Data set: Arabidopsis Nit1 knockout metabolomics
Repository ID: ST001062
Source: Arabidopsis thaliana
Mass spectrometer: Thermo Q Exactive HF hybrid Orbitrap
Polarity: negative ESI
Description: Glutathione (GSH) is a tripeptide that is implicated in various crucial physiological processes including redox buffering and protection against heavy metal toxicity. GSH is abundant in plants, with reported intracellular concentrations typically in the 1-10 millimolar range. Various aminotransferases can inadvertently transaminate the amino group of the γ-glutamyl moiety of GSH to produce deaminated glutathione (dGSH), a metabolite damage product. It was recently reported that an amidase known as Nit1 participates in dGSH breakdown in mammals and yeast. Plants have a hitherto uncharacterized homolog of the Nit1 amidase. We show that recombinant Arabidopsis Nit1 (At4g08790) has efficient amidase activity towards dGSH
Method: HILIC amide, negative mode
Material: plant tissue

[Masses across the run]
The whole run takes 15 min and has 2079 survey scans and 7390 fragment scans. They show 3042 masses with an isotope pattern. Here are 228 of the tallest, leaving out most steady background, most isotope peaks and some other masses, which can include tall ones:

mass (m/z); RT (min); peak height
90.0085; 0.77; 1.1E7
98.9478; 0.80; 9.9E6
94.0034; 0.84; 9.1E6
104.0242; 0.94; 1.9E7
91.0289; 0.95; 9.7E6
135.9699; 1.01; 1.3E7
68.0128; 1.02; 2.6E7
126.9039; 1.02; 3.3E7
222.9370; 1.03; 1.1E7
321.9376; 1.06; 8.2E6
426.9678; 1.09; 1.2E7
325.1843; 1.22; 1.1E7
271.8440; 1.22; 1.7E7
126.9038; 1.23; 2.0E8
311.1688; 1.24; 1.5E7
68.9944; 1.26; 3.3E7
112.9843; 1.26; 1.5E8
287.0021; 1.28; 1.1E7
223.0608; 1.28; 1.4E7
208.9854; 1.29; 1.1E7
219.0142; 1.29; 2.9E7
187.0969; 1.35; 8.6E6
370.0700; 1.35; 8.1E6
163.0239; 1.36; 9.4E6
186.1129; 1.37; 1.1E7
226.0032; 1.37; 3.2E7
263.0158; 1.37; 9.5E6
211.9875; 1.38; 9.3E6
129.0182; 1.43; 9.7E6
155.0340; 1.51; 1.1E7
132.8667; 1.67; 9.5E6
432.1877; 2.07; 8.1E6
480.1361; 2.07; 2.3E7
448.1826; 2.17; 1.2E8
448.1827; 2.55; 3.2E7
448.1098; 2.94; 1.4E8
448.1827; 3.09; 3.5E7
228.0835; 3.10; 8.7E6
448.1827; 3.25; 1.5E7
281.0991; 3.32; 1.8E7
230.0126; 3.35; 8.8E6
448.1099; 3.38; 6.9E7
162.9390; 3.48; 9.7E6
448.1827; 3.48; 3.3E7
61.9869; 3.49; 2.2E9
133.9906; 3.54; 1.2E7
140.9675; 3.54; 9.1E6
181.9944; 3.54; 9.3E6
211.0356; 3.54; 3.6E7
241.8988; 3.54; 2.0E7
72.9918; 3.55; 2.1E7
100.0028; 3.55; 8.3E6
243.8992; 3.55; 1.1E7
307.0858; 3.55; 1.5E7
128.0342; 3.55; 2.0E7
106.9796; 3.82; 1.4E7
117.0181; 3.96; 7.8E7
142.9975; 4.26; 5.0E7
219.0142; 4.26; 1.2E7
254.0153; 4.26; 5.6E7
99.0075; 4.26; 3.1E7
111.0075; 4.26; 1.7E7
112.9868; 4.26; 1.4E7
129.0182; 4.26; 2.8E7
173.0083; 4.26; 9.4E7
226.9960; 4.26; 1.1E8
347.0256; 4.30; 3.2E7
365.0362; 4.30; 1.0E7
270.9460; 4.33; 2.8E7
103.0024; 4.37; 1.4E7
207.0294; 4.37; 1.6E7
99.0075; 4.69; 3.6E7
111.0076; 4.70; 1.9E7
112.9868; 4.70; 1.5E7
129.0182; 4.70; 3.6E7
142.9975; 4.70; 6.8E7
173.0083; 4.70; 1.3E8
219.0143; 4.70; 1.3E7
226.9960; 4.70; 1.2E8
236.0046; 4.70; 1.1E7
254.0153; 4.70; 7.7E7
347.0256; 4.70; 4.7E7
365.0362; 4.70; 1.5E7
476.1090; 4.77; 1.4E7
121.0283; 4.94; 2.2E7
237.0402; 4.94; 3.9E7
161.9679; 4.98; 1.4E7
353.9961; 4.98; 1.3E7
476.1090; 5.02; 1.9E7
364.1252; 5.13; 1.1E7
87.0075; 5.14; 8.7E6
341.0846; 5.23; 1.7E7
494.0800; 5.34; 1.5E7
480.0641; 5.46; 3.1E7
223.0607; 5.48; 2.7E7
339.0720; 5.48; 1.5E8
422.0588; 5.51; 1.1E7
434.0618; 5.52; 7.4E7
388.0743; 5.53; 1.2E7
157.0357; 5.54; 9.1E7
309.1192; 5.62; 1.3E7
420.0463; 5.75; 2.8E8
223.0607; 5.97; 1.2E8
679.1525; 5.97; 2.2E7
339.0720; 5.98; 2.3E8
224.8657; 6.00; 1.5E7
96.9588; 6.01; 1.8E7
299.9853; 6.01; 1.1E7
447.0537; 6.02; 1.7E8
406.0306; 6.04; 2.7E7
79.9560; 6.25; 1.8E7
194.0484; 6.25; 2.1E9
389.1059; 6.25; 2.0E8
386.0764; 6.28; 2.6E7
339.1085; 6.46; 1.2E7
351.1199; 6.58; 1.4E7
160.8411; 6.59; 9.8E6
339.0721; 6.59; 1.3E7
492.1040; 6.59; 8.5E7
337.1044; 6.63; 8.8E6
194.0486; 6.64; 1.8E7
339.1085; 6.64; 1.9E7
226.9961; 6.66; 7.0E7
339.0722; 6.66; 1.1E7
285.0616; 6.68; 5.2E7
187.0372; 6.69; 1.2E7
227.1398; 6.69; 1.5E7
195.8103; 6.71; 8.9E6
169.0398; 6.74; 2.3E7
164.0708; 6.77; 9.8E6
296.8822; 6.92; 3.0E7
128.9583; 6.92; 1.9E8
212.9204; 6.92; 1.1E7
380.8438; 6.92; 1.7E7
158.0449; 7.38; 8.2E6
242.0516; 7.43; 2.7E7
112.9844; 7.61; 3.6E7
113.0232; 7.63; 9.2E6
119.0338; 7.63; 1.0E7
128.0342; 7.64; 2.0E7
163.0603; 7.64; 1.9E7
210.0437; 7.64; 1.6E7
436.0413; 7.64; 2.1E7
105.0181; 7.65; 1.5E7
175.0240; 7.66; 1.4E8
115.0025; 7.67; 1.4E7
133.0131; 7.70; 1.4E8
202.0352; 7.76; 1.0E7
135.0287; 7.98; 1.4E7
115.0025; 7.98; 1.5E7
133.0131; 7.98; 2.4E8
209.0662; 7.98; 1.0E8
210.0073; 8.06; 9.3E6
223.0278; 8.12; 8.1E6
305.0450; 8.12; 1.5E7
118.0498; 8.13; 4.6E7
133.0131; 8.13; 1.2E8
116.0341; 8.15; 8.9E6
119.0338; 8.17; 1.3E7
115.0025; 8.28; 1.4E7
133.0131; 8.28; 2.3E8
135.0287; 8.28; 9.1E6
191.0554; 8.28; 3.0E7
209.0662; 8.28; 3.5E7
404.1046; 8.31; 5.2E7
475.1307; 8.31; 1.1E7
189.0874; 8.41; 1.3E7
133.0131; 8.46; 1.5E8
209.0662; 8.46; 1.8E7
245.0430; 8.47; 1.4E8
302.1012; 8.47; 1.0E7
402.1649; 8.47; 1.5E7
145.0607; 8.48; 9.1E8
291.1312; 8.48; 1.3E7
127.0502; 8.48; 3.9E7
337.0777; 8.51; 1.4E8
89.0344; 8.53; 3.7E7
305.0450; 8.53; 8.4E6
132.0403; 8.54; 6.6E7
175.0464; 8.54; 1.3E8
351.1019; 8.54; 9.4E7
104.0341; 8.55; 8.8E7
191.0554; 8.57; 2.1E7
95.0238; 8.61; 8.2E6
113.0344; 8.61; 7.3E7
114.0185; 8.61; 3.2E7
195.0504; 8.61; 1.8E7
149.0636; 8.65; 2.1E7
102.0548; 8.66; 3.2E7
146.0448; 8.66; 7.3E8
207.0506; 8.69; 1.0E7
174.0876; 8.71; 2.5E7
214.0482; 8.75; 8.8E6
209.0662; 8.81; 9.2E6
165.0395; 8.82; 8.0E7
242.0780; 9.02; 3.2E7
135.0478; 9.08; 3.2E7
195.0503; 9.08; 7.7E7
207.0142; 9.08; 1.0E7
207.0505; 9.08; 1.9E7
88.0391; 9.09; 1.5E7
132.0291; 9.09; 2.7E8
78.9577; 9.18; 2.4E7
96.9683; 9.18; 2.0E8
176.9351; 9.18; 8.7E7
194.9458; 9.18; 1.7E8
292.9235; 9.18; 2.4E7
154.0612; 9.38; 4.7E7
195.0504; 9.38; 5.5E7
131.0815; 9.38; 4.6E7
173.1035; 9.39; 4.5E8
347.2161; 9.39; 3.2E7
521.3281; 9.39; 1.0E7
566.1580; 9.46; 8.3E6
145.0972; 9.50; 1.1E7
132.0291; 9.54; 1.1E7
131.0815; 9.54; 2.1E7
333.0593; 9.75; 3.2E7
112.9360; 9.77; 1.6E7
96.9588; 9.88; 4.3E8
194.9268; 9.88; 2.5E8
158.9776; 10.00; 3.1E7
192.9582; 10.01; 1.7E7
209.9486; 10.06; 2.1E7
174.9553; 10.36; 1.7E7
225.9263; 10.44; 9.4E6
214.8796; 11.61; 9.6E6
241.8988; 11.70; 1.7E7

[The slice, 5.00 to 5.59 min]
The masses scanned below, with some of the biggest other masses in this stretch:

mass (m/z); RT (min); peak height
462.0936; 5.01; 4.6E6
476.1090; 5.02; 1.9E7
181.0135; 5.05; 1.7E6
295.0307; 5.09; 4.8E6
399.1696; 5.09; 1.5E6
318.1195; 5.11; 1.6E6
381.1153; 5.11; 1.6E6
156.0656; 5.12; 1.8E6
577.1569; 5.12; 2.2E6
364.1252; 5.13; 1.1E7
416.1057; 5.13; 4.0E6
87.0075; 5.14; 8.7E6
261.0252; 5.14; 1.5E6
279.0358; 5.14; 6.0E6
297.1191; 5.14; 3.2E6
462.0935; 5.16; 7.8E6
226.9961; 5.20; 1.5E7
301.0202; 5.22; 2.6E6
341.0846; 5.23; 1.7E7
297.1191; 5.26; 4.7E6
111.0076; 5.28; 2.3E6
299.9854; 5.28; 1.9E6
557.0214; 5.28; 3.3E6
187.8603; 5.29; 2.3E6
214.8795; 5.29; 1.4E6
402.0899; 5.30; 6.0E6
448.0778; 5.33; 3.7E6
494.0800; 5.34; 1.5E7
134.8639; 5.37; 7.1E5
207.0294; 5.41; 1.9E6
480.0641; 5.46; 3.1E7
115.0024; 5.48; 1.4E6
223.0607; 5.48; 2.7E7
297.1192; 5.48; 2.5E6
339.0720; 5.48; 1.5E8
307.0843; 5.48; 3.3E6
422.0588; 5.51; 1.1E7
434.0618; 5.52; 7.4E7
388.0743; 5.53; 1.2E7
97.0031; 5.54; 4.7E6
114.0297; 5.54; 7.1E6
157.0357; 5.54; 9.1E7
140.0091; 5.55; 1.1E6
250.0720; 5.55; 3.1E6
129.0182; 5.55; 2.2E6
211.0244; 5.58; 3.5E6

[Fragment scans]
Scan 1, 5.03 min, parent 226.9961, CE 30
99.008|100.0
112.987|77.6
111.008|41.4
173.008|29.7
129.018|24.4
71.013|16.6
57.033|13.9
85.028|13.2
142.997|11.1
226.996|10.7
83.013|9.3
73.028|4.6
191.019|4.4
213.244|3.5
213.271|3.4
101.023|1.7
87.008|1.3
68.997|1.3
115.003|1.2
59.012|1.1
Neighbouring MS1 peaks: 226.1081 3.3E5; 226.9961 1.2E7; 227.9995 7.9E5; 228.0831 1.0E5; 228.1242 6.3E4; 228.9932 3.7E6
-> C6H8ClO7-; most likely C6H9ClO7 as [M-H]-. No structure assigned.
Peaks:
226.996 precursor
191.019 C6H7O7- (loss of HCl)
173.008 C6H5O6-
142.997 C5H3O5-
129.018 C5H5O4- (loss of CH3ClO3)
112.987 C4HO4-
111.008 C5H3O3-
99.008 C4H3O3-
85.028 C4H5O2-
83.013 C4H3O2-
73.028 C3H5O2-
71.013 C3H3O2-
57.033 C3H5O-
Chance of each structure:
8% O=C1OC(C(O)CO)C2(O)OC12O as [M+Cl]-
7% 5-[(1S)-1,2-dihydroxyethyl]-4-hydroperoxyoxolane-2,3-dione, O=C1OC(C(O)CO)C(OO)C1=O as [M+Cl]-
6% 5-[(1S)-1,2-dihydroxyethyl]-3,3-dihydroxyoxolane-2,4-dione, O=C1OC(C(O)CO)C(=O)C1(O)O as [M+Cl]-
4% O=C(O)C(O)C(O)C(Cl)C(O)C(=O)O as [M-H]- (in silico)
75% not listed

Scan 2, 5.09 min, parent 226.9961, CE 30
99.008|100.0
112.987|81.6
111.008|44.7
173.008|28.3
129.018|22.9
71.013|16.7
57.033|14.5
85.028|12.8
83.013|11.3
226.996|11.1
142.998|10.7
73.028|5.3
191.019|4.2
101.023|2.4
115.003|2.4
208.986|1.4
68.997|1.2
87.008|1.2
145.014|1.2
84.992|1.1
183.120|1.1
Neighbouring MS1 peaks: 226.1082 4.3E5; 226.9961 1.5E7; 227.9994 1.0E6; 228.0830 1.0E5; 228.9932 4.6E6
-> C6H8ClO7-; most likely C6H9ClO7 as [M-H]-. No structure assigned.
Peaks:
226.996 precursor
191.019 C6H7O7- (loss of HCl)
173.008 C6H5O6-
142.998 C5H3O5-
129.018 C5H5O4- (loss of CH3ClO3)
112.987 C4HO4-
111.008 C5H3O3-
99.008 C4H3O3-
85.028 C4H5O2-
83.013 C4H3O2-
73.028 C3H5O2-
71.013 C3H3O2-
57.033 C3H5O-
Chance of each structure:
8% O=C1OC(C(O)CO)C2(O)OC12O as [M+Cl]-
7% 5-[(1S)-1,2-dihydroxyethyl]-4-hydroperoxyoxolane-2,3-dione, O=C1OC(C(O)CO)C(OO)C1=O as [M+Cl]-
6% 5-[(1S)-1,2-dihydroxyethyl]-3,3-dihydroxyoxolane-2,4-dione, O=C1OC(C(O)CO)C(=O)C1(O)O as [M+Cl]-
4% O=C(O)C(O)C(O)C(Cl)C(O)C(=O)O as [M-H]- (in silico)
75% not listed

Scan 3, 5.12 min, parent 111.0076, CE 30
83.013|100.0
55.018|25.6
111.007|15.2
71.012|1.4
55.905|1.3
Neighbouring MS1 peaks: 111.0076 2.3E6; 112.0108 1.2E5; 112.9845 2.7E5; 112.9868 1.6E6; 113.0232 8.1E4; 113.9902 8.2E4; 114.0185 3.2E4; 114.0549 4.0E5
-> C5H3O3-; most likely C5H4O3 as [M-H]-. No structure assigned. A better scan would help confirm this.
Peaks:
111.007 precursor
83.013 C4H3O2- (loss of CO)
55.018 C3H3O- (loss of C2O2)
Chance of each structure for C5H4O3 [M-H]-:
22% 3-hydroxy-2H-pyran-2-one, O=c1occcc1O
3% 3-Hydroxy-4H-pyran-4-one, O=c1ccocc1O
75% not listed

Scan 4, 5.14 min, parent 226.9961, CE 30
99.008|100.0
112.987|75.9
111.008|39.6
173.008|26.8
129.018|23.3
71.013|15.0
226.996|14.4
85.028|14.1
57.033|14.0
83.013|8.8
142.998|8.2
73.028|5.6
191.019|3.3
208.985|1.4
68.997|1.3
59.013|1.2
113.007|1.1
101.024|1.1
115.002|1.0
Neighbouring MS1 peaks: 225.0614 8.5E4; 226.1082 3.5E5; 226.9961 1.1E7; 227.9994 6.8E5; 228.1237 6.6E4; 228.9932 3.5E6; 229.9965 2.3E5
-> C6H8ClO7-; most likely C6H9ClO7 as [M-H]-. No structure assigned.
Peaks:
226.996 precursor
173.008 C6H5O6-
142.998 C5H3O5-
129.018 C5H5O4- (loss of CH3ClO3)
112.987 C4HO4-
111.008 C5H3O3-
99.008 C4H3O3-
85.028 C4H5O2-
83.013 C4H3O2-
73.028 C3H5O2-
71.013 C3H3O2-
57.033 C3H5O-
Chance of each structure:
8% O=C1OC(C(O)CO)C2(O)OC12O as [M+Cl]-
7% 5-[(1S)-1,2-dihydroxyethyl]-4-hydroperoxyoxolane-2,3-dione, O=C1OC(C(O)CO)C(OO)C1=O as [M+Cl]-
6% 5-[(1S)-1,2-dihydroxyethyl]-3,3-dihydroxyoxolane-2,4-dione, O=C1OC(C(O)CO)C(=O)C1(O)O as [M+Cl]-
4% O=C(O)C(O)C(O)C(Cl)C(O)C(=O)O as [M-H]- (in silico)
75% not listed

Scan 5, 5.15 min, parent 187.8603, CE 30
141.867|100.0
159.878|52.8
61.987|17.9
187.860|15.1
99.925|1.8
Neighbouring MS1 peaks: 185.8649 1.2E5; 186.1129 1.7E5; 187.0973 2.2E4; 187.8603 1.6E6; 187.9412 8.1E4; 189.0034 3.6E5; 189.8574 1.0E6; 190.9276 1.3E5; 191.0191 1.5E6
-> Likely inorganic or metal-containing ion.

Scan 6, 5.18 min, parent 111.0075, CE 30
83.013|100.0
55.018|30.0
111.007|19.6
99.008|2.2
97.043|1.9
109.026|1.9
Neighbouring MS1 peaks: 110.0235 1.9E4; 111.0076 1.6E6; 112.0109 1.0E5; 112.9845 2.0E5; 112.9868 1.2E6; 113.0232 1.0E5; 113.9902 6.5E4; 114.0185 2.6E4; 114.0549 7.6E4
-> C5H3O3-; most likely C5H4O3 as [M-H]-. No structure assigned. A better scan would help confirm this.
Peaks:
111.007 precursor
83.013 C4H3O2- (loss of CO)
55.018 C3H3O- (loss of C2O2)
Chance of each structure for C5H4O3 [M-H]-:
22% 3-hydroxy-2H-pyran-2-one, O=c1occcc1O
3% 3-Hydroxy-4H-pyran-4-one, O=c1ccocc1O
75% not listed

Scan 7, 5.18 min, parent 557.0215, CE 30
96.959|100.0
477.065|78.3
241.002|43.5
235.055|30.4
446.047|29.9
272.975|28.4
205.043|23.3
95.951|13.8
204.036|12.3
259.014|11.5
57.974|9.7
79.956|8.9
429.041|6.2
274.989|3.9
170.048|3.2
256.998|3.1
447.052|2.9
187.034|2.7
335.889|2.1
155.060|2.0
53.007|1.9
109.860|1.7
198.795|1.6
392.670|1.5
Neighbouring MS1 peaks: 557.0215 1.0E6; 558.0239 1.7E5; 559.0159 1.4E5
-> Ion formula probably C17H21N2O13S3-.
Peaks:
96.959 HO4S-
57.974 CNS-
Chance of each structure for C17H22N2O13S3 [M-H]-:
15% COn1cc(CC(=NOS(=O)(=O)O)SC2OC(CO)C(O)C(OS(=O)(=O)O)C2O)c2ccccc21 (in silico)
85% not listed

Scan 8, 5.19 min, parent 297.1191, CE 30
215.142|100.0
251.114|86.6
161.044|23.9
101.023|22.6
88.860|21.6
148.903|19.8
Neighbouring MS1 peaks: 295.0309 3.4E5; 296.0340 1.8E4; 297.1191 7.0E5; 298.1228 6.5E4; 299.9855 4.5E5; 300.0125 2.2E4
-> Ion formula C11H21O9-; adduct and structure open. A better scan would help confirm this.

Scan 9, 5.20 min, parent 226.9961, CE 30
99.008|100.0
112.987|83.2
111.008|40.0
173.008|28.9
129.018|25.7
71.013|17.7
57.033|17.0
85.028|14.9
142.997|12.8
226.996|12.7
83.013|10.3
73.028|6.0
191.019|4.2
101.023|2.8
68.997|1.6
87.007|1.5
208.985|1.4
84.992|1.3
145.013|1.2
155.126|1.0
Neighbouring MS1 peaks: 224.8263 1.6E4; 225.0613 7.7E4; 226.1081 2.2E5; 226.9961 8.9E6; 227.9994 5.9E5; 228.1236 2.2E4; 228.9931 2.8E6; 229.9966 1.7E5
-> C6H8ClO7-; most likely C6H9ClO7 as [M-H]-. No structure assigned.
Peaks:
226.996 precursor
191.019 C6H7O7- (loss of HCl)
173.008 C6H5O6-
142.997 C5H3O5-
129.018 C5H5O4- (loss of CH3ClO3)
112.987 C4HO4-
111.008 C5H3O3-
99.008 C4H3O3-
85.028 C4H5O2-
83.013 C4H3O2-
73.028 C3H5O2-
71.013 C3H3O2-
57.033 C3H5O-
Chance of each structure:
8% O=C1OC(C(O)CO)C2(O)OC12O as [M+Cl]-
7% 5-[(1S)-1,2-dihydroxyethyl]-4-hydroperoxyoxolane-2,3-dione, O=C1OC(C(O)CO)C(OO)C1=O as [M+Cl]-
6% 5-[(1S)-1,2-dihydroxyethyl]-3,3-dihydroxyoxolane-2,4-dione, O=C1OC(C(O)CO)C(=O)C1(O)O as [M+Cl]-
4% O=C(O)C(O)C(O)C(Cl)C(O)C(=O)O as [M-H]- (in silico)
75% not listed

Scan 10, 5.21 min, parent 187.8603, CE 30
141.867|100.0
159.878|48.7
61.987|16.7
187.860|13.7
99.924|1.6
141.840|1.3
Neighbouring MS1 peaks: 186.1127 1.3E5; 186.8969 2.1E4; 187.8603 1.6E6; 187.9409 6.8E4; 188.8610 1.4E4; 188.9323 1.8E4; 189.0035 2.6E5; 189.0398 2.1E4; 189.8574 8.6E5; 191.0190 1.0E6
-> Likely inorganic or metal-containing ion.

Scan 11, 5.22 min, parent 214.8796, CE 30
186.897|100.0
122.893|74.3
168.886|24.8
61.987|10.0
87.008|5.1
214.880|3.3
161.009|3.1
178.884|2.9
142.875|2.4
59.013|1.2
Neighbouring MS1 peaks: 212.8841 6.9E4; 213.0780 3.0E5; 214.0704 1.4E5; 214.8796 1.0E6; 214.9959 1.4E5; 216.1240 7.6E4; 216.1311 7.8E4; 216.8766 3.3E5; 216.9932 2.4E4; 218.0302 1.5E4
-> Likely inorganic or metal-containing ion.

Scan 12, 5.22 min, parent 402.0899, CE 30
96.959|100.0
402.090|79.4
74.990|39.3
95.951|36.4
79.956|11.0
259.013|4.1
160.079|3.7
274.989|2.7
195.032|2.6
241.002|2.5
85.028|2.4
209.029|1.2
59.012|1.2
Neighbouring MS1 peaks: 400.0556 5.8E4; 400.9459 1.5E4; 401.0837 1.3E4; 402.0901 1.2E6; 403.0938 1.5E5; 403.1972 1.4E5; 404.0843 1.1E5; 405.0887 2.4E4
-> C13H24NO9S2-; most likely C13H25NO9S2 as [M-H]-. No structure assigned. Likely class: Organooxygen compounds.
Peaks:
402.090 precursor
259.013 C6H11O9S-
96.959 HO4S-
74.990 C2H3OS-
Chance of each structure for C13H25NO9S2 [M-H]-:
12% 3-Methylpentyl glucosinolate, CCC(C)CCC(=NOS(=O)(=O)O)SC1OC(CO)C(O)C(O)C1O
11% n-Hexyl glucosinolate, CCCCCCC(=NOS(=O)(=O)O)SC1OC(CO)C(O)C(O)C1O
7% 4-Methylpentyl glucosinolate, CC(C)CCCC(=NOS(=O)(=O)O)SC1OC(CO)C(O)C(O)C1O
70% not listed

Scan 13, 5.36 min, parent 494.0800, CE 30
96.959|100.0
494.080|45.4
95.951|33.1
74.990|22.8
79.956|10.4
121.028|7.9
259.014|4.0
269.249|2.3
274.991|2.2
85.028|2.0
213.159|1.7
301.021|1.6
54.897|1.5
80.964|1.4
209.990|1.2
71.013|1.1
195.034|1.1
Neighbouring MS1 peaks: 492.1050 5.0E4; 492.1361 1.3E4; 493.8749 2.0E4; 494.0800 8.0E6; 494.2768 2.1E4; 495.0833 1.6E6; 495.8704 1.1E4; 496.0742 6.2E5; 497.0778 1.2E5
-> [M-H]- of C18H25NO11S2; a weak lead is O=C(OCCCCC(=NOS(=O)(=O)O)SC1OC(CO)C(O)C(O)C1O)c1ccccc1 or something close to it.
Peaks:
494.080 precursor
121.028 C7H5O2-
96.959 HO4S-
74.990 C2H3OS-
Chance of each structure for C18H25NO11S2 [M-H]-:
41% O=C(OCCCCC(=NOS(=O)(=O)O)SC1OC(CO)C(O)C(O)C1O)c1ccccc1
5% 2-Benzoyloxy-1-ethylethyl glucosinolate, CCC(COC(=O)c1ccccc1)C(=NOS(=O)(=O)O)SC1OC(CO)C(O)C(O)C1O
54% not listed

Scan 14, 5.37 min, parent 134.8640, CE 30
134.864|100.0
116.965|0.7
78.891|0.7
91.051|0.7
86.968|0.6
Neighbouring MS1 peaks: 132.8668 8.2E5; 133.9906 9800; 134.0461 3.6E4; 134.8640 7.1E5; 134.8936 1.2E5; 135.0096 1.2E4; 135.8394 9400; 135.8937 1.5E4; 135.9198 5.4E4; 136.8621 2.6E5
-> Likely inorganic or metal-containing ion.

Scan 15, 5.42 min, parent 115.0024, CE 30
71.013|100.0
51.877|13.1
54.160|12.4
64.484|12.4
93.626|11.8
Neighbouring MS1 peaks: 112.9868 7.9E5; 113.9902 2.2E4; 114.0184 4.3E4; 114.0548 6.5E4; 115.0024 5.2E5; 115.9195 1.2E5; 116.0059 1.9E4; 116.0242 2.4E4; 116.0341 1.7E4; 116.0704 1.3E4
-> C4H3O4-; most likely C4H4O4 as [M-H]-. No structure assigned. A better scan would help confirm this.
Peaks:
71.013 C3H3O2- (loss of CO2)
Chance of each structure for C4H4O4 [M-H]-:
15% Fumaric acid, O=C(O)C=CC(=O)O
9% 5,5-dihydroxyfuran-2-one, O=C1C=CC(O)(O)O1
7% 2-formyl-3-hydroxyprop-2-enoic acid, O=CC(=CO)C(=O)O
6% 3-hydroxy-4-oxobut-2-enoic acid, O=CC(O)=CC(=O)O
63% not listed

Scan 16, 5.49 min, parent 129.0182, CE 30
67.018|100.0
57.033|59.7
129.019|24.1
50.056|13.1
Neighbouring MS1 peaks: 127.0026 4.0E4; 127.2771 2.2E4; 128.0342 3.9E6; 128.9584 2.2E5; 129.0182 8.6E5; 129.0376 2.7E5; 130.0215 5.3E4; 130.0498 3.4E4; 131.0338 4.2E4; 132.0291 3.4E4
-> Ion formula C5H5O4-; adduct and structure open.
Peaks:
129.019 precursor
67.018 C4H3O- (loss of CH2O3)
57.033 C3H5O- (loss of C2O3)

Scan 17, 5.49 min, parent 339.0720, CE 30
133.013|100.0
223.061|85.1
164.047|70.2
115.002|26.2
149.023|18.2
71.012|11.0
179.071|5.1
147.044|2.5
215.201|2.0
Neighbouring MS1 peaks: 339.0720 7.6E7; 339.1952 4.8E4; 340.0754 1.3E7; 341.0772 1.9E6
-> C15H16O9, [M-H]-: Sinapoyl malate or an isomer (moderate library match). COc1cc(C=CC(=O)OC(CC(=O)O)C(=O)O)cc(OC)c1O. (Phenylpropanoids and polyketides / Cinnamic acids and derivatives).
Peaks:
223.061 C11H11O5-
179.071 C10H11O3-
149.023 C8H5O3-
147.044 C9H7O2-
133.013 C4H5O5-
115.002 C4H3O4-
71.012 C3H3O2-

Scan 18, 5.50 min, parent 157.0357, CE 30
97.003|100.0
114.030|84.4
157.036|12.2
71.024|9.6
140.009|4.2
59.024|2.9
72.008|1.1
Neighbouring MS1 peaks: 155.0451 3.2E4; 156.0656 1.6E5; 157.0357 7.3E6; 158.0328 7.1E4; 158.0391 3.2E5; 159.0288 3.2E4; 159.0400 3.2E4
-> [M-H]- of Allantoin (C4H6N4O3); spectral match. N=C(O)NC1N=C(O)N=C1O Ambiguous: allantonin (NC(=O)Nc1[nH]c(=O)[nH]c1O) fits too. Belongs to Organoheterocyclic compounds / Azoles.
Peaks:
157.036 precursor
140.009 C4H2N3O3- (loss of NH3)
114.030 C3H4N3O2- (loss of HNCO)
97.003 C3HN2O2- (loss of CH4N2O)
72.008 C2H2NO2- (loss of C2H3N3O)
71.024 C2H3N2O- (loss of C2H2N2O2)

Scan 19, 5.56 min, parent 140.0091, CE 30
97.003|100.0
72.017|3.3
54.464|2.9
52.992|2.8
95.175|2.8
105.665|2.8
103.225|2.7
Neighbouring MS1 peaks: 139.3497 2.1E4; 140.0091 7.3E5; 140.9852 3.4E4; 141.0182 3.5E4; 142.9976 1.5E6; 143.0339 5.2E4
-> Ion formula probably C4H2N3O3-.
Peaks:
97.003 C3HN2O2- (loss of HNCO)

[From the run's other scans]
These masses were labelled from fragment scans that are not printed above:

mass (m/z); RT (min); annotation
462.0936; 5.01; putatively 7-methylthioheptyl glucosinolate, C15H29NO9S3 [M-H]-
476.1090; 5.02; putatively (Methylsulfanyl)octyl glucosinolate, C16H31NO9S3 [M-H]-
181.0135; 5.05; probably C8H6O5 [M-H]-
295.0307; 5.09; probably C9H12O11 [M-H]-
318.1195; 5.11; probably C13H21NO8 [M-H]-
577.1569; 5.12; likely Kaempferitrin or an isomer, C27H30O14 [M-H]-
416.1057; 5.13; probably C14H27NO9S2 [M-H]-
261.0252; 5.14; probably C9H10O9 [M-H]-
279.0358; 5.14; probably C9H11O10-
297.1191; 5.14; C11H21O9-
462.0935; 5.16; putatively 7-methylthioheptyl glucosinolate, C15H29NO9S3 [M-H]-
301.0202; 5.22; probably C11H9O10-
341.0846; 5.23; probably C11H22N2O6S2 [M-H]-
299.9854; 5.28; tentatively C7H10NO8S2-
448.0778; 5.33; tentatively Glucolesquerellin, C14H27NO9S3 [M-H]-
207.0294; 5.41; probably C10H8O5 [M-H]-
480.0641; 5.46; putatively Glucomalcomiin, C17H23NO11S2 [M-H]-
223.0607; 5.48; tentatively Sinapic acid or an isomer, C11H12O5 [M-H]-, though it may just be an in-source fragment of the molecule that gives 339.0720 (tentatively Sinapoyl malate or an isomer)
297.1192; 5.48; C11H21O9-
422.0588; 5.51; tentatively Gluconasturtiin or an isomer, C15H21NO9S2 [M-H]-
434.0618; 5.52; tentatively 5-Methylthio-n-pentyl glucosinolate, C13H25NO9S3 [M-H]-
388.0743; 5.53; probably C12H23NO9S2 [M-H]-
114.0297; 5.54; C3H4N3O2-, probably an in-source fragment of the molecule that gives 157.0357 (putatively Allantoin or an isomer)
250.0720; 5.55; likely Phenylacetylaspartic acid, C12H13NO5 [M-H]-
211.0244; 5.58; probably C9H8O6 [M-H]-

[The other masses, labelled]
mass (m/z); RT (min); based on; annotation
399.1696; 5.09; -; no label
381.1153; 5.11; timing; probably [M+NO3]- of the molecule that gives 318.1195 (C13H21NO8)
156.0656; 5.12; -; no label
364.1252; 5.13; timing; probably [M+HCOO]- of the molecule that gives 318.1195 (C13H21NO8)
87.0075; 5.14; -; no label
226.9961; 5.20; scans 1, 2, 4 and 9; probably C6H9ClO7 [M-H]-
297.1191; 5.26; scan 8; probably C11H21O9-
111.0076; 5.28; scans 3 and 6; probably C5H4O3 [M-H]-
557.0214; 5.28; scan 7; tentatively C17H21N2O13S3-
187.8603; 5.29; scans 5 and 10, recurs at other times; probably an inorganic or metal-containing ion (perhaps background, or a peak's tail)
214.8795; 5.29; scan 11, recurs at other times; probably an inorganic or metal-containing ion (perhaps background, or a peak's tail)
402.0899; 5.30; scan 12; probably C13H25NO9S2 [M-H]-
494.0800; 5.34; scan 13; tentatively O=C(OCCCCC(=NOS(=O)(=O)O)SC1OC(CO)C(O)C(O)C1O)c1ccccc1 or an isomer, C18H25NO11S2 [M-H]-
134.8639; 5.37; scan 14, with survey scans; probably an isotope peak of 132.8667
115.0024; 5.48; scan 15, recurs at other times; probably C4H4O4 [M-H]- (perhaps background, or a peak's tail)
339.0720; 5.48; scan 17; tentatively Sinapoyl malate or an isomer, C15H16O9 [M-H]-
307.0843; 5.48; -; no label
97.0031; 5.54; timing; probably an in-source fragment of the molecule that gives 157.0357 (putatively Allantoin or an isomer)
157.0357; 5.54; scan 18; putatively Allantoin or an isomer, C4H6N4O3 [M-H]-
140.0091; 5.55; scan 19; tentatively C4H2N3O3-
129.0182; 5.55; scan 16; C5H5O4-

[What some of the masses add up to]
- At 5.11 min, 3 masses probably come from one molecule, C13H21NO8: 318.1195 [M-H]-, 364.1252 [M+HCOO]- and 381.1153 [M+NO3]-.
- At 5.54 min, 3 masses probably come from one molecule, putatively Allantoin or an isomer (C4H6N4O3): 157.0357 [M-H]-, 97.0031 fragment and 114.0297 fragment.